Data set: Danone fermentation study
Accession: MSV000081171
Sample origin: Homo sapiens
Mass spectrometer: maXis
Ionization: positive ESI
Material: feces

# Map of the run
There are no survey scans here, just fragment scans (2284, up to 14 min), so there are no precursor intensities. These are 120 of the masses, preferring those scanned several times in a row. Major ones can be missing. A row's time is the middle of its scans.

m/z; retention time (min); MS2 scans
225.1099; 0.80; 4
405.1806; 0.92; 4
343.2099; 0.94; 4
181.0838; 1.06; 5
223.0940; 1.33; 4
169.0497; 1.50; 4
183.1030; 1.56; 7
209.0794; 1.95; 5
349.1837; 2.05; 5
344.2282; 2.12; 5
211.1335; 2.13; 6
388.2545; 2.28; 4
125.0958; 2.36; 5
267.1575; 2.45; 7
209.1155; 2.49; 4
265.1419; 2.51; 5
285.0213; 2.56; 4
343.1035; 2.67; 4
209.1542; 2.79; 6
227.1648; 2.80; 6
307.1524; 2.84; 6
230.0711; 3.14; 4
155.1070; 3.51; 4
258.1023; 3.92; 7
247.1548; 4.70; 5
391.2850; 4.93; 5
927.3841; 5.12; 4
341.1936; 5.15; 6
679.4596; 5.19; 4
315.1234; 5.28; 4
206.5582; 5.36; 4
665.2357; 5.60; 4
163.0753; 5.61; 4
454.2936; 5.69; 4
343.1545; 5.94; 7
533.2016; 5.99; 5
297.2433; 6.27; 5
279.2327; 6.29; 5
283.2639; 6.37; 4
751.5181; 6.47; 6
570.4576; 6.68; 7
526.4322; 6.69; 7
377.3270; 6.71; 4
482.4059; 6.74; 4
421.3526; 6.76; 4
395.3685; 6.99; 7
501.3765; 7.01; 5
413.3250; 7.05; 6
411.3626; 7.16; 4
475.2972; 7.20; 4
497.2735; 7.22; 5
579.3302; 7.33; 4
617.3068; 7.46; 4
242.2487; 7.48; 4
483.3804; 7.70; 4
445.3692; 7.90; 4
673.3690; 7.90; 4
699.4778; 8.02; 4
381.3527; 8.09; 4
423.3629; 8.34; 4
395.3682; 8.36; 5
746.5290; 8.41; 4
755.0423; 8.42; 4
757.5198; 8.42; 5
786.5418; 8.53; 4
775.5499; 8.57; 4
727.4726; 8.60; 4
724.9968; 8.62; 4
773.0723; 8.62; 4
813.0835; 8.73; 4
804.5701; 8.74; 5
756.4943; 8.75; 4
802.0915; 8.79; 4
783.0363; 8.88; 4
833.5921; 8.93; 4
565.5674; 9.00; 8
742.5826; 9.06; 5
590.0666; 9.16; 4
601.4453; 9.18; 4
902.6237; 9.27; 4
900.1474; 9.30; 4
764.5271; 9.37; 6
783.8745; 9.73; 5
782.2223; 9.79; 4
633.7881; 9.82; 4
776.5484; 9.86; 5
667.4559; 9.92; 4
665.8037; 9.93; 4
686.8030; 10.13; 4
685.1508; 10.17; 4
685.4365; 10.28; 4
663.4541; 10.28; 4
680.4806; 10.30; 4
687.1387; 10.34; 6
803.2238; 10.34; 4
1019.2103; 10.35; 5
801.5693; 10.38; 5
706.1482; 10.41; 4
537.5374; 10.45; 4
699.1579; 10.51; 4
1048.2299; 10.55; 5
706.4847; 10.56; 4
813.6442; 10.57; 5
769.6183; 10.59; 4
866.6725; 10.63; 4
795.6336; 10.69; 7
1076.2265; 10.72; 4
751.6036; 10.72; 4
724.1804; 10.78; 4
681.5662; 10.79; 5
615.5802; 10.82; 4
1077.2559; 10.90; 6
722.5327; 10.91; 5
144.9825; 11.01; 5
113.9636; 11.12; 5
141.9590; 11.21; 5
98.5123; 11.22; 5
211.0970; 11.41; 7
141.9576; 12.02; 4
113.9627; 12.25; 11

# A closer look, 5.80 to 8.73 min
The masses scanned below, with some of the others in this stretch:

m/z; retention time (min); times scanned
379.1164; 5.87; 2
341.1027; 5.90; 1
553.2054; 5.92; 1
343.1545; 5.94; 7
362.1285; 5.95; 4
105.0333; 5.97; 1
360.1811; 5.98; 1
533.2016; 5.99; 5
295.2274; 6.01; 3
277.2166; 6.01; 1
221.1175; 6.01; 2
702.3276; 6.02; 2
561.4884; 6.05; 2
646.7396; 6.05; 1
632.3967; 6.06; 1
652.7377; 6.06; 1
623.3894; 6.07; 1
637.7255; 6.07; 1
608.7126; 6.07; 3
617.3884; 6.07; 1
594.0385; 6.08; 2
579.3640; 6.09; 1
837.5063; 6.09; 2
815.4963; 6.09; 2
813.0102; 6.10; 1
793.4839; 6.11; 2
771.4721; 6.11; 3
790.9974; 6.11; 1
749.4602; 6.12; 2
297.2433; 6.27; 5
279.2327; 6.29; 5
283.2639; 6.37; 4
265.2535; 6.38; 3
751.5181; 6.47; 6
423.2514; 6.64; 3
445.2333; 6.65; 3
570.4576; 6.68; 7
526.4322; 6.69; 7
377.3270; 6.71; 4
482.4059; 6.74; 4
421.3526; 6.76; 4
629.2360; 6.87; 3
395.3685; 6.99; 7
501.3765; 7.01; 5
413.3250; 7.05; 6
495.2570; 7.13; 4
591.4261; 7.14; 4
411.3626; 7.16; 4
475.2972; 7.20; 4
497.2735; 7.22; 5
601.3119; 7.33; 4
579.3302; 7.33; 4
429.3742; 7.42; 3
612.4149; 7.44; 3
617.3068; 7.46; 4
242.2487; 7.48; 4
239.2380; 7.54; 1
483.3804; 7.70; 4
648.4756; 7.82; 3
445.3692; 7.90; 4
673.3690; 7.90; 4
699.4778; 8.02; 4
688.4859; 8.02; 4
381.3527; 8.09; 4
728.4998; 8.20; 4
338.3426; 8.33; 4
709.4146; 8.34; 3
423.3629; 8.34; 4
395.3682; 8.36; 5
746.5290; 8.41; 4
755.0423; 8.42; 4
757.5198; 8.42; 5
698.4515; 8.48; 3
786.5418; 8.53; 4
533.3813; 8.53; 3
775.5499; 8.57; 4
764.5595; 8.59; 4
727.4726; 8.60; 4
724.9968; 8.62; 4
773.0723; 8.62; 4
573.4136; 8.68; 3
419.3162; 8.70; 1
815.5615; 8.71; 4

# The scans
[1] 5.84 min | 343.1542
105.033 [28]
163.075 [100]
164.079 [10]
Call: [M+H]+ of C20H22O5; probably Di(propylene glycol) dibenzoate, CC(COCC(C)OC(=O)c1ccccc1)OC(=O)c1ccccc1 or a near isomer. Likely class: Benzene and substituted derivatives.
Annotated peaks: m/z 105.033 C7H5O+; m/z 163.075 C10H11O2+
Chance of each structure for C20H22O5 [M+H]+: Di(propylene glycol) dibenzoate, CC(COCC(C)OC(=O)c1ccccc1)OC(=O)c1ccccc1 34%; 2-(2-benzoyloxypropoxy)propyl benzoate, CC(COC(=O)c1ccccc1)OCC(C)OC(=O)c1ccccc1 11%; 3-(3-benzoyloxypropoxy)propyl benzoate, O=C(OCCCOCCCOC(=O)c1ccccc1)c1ccccc1 10%; 2-(1-benzoyloxypropan-2-yloxy)propyl benzoate, CC(COC(=O)c1ccccc1)OC(C)COC(=O)c1ccccc1 9%; not listed 36%

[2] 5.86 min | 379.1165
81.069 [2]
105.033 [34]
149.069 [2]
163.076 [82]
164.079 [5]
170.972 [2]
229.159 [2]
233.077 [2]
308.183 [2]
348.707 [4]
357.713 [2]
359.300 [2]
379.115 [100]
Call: Tentative composition C20H20NaO6+. This scan alone may not settle the call.
Annotated peaks: m/z 105.033 C7H5O+; m/z 163.076 C10H11O2+; m/z 379.115 C20H20NaO6+ (precursor)

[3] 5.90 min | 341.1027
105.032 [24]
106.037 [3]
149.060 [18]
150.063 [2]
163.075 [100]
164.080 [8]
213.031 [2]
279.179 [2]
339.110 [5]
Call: Tentative composition C19H17O6+. This scan alone may not settle the call.
Annotated peaks: m/z 149.060 C9H9O2+; m/z 163.075 C10H11O2+

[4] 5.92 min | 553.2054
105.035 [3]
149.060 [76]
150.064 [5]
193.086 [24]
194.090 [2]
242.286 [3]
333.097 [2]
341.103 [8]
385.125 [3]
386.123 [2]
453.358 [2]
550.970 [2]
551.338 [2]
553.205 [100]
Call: Tentatively bis[2-(2-benzoyloxyethoxy)ethyl] hexanedioate, O=C(CCCCC(=O)OCCOCCOC(=O)c1ccccc1)OCCOCCOC(=O)c1ccccc1 (C28H34O10, [M+Na]+).
Annotated peaks: m/z 149.060 C9H9O2+; m/z 193.086 C11H13O3+; m/z 341.103 C19H17O6+; m/z 553.205 C28H34NaO10+ (precursor)
Chance of each structure for C28H34O10 [M+Na]+: bis[2-(2-benzoyloxyethoxy)ethyl] hexanedioate, O=C(CCCCC(=O)OCCOCCOC(=O)c1ccccc1)OCCOCCOC(=O)c1ccccc1 52%; not listed 48%

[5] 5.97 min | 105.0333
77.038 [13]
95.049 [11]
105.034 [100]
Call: Ion C7H5O+, likely [M+H]+ of C7H4O; structure open. This scan alone may not settle the call.
Annotated peaks: m/z 77.038 C6H5+ (CO lost); m/z 105.034 C7H5O+ (precursor)

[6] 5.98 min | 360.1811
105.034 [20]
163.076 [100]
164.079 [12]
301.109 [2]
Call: Elutes with scan 1, and together they fit one molecule, C20H22O5, as [M+H]+ there and [M+NH4]+ here. Tentatively Di(propylene glycol) dibenzoate, CC(COCC(C)OC(=O)c1ccccc1)OC(=O)c1ccccc1 (C20H22O5, [M+NH4]+). Likely class: Benzene and substituted derivatives.
Annotated peaks: m/z 105.034 C7H5O+; m/z 163.076 C10H11O2+
Chance of each structure for C20H22O5 [M+NH4]+: Di(propylene glycol) dibenzoate, CC(COCC(C)OC(=O)c1ccccc1)OC(=O)c1ccccc1 51%; 2-(2-benzoyloxypropoxy)propyl benzoate, CC(COC(=O)c1ccccc1)OCC(C)OC(=O)c1ccccc1 14%; 2-(1-benzoyloxypropan-2-yloxy)propyl benzoate, CC(COC(=O)c1ccccc1)OC(C)COC(=O)c1ccccc1 6%; 3-(3-benzoyloxypropoxy)propyl benzoate, O=C(OCCCOCCCOC(=O)c1ccccc1)c1ccccc1 4%; not listed 25%

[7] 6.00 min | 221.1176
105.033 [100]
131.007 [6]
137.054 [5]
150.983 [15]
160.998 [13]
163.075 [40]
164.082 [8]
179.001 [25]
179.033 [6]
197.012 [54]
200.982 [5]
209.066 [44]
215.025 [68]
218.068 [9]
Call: Ion C13H17O3+, likely [M+H]+ of C13H16O3; structure open. Much of the strong signal is not assigned to this ion.

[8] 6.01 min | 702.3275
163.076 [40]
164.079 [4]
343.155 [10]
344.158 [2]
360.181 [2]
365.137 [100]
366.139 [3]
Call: Comes out with scan 1, and together they fit one molecule, C20H22O5, as [M+H]+ there and [2M+NH4]+ here. Tentatively Di(propylene glycol) dibenzoate, CC(COCC(C)OC(=O)c1ccccc1)OC(=O)c1ccccc1 or a related isomer (C20H22O5, [2M+NH4]+). This ion alone may not settle the call.
Annotated peaks: m/z 163.076 C10H11O2+; m/z 343.155 C20H23O5+; m/z 365.137 C22H21O5+

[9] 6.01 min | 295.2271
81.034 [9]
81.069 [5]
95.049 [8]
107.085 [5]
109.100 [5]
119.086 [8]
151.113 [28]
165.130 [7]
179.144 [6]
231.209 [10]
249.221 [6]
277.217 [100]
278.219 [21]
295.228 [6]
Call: Probably FA 18:3;O, C18H30O3, as [M+H]+.
Annotated peaks: m/z 81.034 C5H5O+; m/z 81.069 C6H9+; m/z 95.049 C6H7O+; m/z 107.085 C8H11+; m/z 109.100 C8H13+; m/z 119.086 C9H11+; m/z 249.221 C17H29O+ (CH2O2 lost); m/z 277.217 C18H29O2+ (H2O lost); m/z 295.228 C18H31O3+ (precursor)

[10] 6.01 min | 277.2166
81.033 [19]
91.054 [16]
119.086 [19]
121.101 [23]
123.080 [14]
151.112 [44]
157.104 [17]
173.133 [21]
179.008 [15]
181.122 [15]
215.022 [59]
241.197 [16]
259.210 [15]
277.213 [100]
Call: By mass alone: 173.133 C13H17+, 151.112 C10H15O+, 123.080 C8H11O+, 121.101 C9H13+, 119.086 C9H11+, 91.054 C7H7+. Formula: undetermined. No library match.

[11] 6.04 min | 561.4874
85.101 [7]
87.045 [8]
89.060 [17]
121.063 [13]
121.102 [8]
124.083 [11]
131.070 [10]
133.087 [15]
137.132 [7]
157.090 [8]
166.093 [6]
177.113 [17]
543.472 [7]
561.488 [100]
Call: Ion formula C36H65O4+; adduct and structure open. This scan alone may not settle the call.

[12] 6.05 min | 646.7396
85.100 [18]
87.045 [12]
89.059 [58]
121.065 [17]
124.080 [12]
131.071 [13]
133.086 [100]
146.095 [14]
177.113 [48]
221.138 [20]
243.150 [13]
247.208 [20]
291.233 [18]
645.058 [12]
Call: By mass alone: 146.095 C10H12N+, 133.086 C6H13O3+, 131.071 C6H11O3+, 89.059 C4H9O2+, 87.045 C4H7O2+. Formula: undetermined. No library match.

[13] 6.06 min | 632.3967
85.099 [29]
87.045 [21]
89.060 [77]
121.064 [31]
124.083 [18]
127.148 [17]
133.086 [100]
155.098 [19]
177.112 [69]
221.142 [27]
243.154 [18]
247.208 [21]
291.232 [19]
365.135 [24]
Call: By mass alone: 127.148 C9H19+, 89.060 C4H9O2+, 87.045 C4H7O2+. Formula: undetermined. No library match.

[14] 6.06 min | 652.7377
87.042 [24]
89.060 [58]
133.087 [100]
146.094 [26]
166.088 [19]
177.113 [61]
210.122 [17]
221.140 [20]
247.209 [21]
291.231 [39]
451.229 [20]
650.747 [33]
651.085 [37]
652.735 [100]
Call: By mass alone: 89.060 C4H9O2+. Formula: undetermined. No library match.

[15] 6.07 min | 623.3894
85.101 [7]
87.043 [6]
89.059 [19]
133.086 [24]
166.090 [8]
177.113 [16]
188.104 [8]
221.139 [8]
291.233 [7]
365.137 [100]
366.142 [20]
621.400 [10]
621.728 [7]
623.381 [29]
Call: By mass alone: 89.059 C4H9O2+, 87.043 C4H7O2+, 85.101 C6H13+. Formula: undetermined. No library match.

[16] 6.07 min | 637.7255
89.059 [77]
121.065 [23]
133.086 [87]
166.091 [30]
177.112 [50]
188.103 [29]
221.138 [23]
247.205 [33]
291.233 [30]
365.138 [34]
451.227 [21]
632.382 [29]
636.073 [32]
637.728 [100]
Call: By mass alone: 133.086 C6H13O3+, 121.065 C8H9O+, 89.059 C4H9O2+. Formula: undetermined. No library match.

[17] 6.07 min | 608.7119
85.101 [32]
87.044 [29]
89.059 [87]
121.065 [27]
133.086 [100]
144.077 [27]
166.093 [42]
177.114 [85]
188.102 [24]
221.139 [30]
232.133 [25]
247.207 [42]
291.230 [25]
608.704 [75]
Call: By mass alone: 133.086 C6H13O3+, 121.065 C8H9O+, 89.059 C4H9O2+, 87.044 C4H7O2+, 85.101 C6H13+. Formula: undetermined. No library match.

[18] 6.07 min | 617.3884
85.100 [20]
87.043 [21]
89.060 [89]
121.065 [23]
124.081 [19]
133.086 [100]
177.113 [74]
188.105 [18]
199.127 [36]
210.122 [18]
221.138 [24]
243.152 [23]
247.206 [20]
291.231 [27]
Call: By mass alone: 89.060 C4H9O2+, 87.043 C4H7O2+, 85.100 C6H13+. Formula: undetermined. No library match.

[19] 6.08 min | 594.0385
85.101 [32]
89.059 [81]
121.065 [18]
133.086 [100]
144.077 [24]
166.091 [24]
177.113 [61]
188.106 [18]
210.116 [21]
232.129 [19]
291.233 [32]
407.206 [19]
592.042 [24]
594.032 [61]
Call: By mass alone: 133.086 C6H13O3+, 121.065 C8H9O+, 89.059 C4H9O2+, 85.101 C6H13+. Formula: undetermined. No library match.

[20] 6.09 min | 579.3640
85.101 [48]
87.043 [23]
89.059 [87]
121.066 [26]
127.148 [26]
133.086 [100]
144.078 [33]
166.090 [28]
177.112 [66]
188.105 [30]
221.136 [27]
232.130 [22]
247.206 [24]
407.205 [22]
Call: By mass alone: 133.086 C6H13O3+, 127.148 C9H19+, 89.059 C4H9O2+, 87.043 C4H7O2+, 85.101 C6H13+. Formula: undetermined. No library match.

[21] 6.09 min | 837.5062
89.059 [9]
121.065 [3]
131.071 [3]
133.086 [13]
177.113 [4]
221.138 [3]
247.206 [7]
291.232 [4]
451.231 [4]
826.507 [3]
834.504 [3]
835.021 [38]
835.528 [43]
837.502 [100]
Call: By mass alone: 133.086 C6H13O3+, 131.071 C6H11O3+, 121.065 C8H9O+, 89.059 C4H9O2+. Formula: undetermined. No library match.

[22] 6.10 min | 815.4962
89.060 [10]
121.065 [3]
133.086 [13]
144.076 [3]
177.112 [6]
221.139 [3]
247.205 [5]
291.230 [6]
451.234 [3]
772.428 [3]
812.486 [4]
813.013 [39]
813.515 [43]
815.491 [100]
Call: By mass alone: 144.076 C5H10N3O2+, 133.086 C6H13O3+, 121.065 C8H9O+, 89.060 C4H9O2+. Formula: undetermined. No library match.

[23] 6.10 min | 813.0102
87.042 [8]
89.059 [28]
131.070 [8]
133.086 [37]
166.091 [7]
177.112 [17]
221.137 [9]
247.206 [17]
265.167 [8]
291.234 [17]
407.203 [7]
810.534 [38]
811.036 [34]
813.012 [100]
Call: By mass alone: 133.086 C6H13O3+, 89.059 C4H9O2+. Formula: undetermined. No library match.

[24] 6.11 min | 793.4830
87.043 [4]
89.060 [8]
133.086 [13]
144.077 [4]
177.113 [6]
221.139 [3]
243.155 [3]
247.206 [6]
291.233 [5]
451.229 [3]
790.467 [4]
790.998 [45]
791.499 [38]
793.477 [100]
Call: By mass alone: 133.086 C6H13O3+, 89.060 C4H9O2+, 87.043 C4H7O2+. Formula: undetermined. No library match.

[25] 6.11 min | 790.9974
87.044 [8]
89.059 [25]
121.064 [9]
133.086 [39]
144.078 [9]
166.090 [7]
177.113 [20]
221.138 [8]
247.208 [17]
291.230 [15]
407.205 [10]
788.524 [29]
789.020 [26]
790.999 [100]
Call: By mass alone: 133.086 C6H13O3+, 89.059 C4H9O2+, 87.044 C4H7O2+. Formula: undetermined. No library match.

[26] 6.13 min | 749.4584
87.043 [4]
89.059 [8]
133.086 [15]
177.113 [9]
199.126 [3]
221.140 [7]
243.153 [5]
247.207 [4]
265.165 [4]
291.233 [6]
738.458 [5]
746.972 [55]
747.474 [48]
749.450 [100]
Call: By mass alone: 133.086 C6H13O3+, 89.059 C4H9O2+, 87.043 C4H7O2+. Formula: undetermined. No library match.

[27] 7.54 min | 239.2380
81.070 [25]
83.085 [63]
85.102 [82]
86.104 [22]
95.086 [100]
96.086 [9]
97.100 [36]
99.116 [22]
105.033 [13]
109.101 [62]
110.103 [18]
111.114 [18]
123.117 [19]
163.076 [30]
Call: Ion formula C16H31O+; adduct and structure open. Likely class: Fatty Acyls.
Annotated peaks: m/z 81.070 C6H9+; m/z 83.085 C6H11+; m/z 85.102 C6H13+; m/z 95.086 C7H11+; m/z 97.100 C7H13+; m/z 99.116 C7H15+; m/z 109.101 C8H13+; m/z 123.117 C9H15+

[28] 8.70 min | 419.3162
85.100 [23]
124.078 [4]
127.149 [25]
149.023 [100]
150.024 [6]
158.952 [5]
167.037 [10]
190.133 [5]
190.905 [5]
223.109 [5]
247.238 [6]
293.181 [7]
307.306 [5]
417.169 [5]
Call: Ion C26H43O4+, likely [M+H]+ of C26H42O4; structure open. Likely class: Benzene and substituted derivatives.
Annotated peaks: m/z 85.100 C6H13+; m/z 127.149 C9H19+; m/z 149.023 C8H5O3+
Chance of each structure for C26H42O4 [M+H]+: Diisononyl phthalate, CC(C)CCCCCCOC(=O)c1ccccc1C(=O)OCCCCCCC(C)C 26%; Octyl decyl phthalate, CCCCCCCCCCOC(=O)c1ccccc1C(=O)OCCCCCCCC 5%; bis(4,5-dimethylheptyl) benzene-1,2-dicarboxylate, CCC(C)C(C)CCCOC(=O)c1ccccc1C(=O)OCCCC(C)C(C)CC 5%; Dinonyl phthalate, CCCCCCCCCOC(=O)c1ccccc1C(=O)OCCCCCCCCC 5%; CCCCCCCCCCCCOC(=O)c1ccccc1C(=O)OC(C)C(C)(C)C 4%; not listed 55%

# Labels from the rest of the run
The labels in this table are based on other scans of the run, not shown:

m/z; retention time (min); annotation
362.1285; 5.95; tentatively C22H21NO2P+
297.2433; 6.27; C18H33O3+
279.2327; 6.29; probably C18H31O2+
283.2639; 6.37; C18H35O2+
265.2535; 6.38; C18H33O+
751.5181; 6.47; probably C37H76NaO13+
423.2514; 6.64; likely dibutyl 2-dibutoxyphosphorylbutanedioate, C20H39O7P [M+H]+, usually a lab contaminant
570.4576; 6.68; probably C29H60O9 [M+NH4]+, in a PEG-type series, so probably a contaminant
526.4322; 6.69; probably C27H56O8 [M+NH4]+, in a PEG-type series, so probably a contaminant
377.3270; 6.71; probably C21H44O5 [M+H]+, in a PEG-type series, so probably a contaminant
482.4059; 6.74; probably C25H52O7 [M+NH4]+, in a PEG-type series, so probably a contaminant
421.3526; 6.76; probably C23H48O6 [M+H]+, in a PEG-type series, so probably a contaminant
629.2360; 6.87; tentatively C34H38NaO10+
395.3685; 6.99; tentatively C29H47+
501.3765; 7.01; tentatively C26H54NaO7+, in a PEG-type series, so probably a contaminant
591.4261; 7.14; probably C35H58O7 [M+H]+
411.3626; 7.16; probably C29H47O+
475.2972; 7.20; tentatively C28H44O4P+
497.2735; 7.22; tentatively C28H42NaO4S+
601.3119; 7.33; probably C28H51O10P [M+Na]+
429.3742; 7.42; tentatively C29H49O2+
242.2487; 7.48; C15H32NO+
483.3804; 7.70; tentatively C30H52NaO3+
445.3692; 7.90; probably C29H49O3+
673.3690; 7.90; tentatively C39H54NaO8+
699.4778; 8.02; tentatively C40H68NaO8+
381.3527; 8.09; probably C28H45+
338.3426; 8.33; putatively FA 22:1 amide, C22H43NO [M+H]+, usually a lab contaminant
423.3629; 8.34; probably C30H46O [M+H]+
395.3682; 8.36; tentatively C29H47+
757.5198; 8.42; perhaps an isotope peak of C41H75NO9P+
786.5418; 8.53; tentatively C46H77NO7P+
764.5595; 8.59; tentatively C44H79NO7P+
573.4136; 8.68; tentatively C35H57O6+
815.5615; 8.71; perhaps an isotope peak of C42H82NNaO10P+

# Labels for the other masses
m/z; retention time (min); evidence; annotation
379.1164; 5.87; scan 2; tentatively C20H20NaO6+
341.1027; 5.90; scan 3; tentatively C19H17O6+
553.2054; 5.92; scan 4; tentatively bis[2-(2-benzoyloxyethoxy)ethyl] hexanedioate, C28H34O10 [M+Na]+, usually a lab contaminant
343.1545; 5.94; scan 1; likely Di(propylene glycol) dibenzoate or an isomer, C20H22O5 [M+H]+, usually a lab contaminant
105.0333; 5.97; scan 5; probably C7H4O [M+H]+
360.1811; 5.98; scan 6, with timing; probably [M+NH4]+ of the molecule that gives 343.1545 (likely Di(propylene glycol) dibenzoate or an isomer), usually a lab contaminant
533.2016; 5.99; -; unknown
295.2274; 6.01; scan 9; likely FA 18:3;O, C18H30O3 [M+H]+
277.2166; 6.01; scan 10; unknown
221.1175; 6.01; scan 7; probably C13H16O3 [M+H]+ (the spectrum may be mixed)
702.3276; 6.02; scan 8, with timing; probably [2M+NH4]+ of the molecule that gives 343.1545 (likely Di(propylene glycol) dibenzoate or an isomer), usually a lab contaminant
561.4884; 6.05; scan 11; probably C36H65O4+
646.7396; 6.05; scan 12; unknown
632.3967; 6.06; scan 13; unknown
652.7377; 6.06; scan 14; unknown
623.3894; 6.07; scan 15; unknown
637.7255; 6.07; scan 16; unknown
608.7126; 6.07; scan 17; unknown
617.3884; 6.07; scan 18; unknown
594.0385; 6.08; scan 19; unknown
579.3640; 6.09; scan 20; unknown
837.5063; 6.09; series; probably a PEG-type polymer or detergent, one of a series 44.026 Da apart in neutral mass
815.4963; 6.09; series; probably a PEG-type polymer or detergent, one of a series 44.026 Da apart in neutral mass
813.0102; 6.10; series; probably a PEG-type polymer or detergent, one of a series 44.026 Da apart in neutral mass
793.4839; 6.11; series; probably a PEG-type polymer or detergent, one of a series 44.026 Da apart in neutral mass
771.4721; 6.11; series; probably a PEG-type polymer or detergent, one of a series 44.026 Da apart in neutral mass
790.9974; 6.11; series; probably a PEG-type polymer or detergent, one of a series 44.026 Da apart in neutral mass
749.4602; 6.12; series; probably a PEG-type polymer or detergent, one of a series 44.026 Da apart in neutral mass
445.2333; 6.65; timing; probably [M+Na]+ of the molecule that gives 423.2514 (likely dibutyl 2-dibutoxyphosphorylbutanedioate), usually a lab contaminant
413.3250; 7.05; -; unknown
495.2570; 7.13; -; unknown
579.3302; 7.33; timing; probably [M+H]+ of the molecule that gives 601.3119 (C28H51O10P)
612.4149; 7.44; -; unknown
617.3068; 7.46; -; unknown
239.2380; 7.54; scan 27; C16H31O+
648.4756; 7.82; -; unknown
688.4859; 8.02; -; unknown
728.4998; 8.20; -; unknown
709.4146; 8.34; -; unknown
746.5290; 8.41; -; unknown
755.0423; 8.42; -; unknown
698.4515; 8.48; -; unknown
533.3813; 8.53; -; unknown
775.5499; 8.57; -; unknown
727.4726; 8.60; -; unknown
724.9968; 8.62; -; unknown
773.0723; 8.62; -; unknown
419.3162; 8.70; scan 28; probably C26H42O4 [M+H]+

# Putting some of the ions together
- At 5.94 min, 3 masses probably come from one molecule, likely Di(propylene glycol) dibenzoate or an isomer (C20H22O5), usually a lab contaminant: 343.1545 [M+H]+, 360.1811 [M+NH4]+ and 702.3276 [2M+NH4]+.
- At 6.64 min, 2 masses probably come from one molecule, likely dibutyl 2-dibutoxyphosphorylbutanedioate (C20H39O7P), usually a lab contaminant: 423.2514 [M+H]+ and 445.2333 [M+Na]+.
- At 7.33 min, 2 masses probably come from one molecule, C28H51O10P: 601.3119 [M+Na]+ and 579.3302 [M+H]+.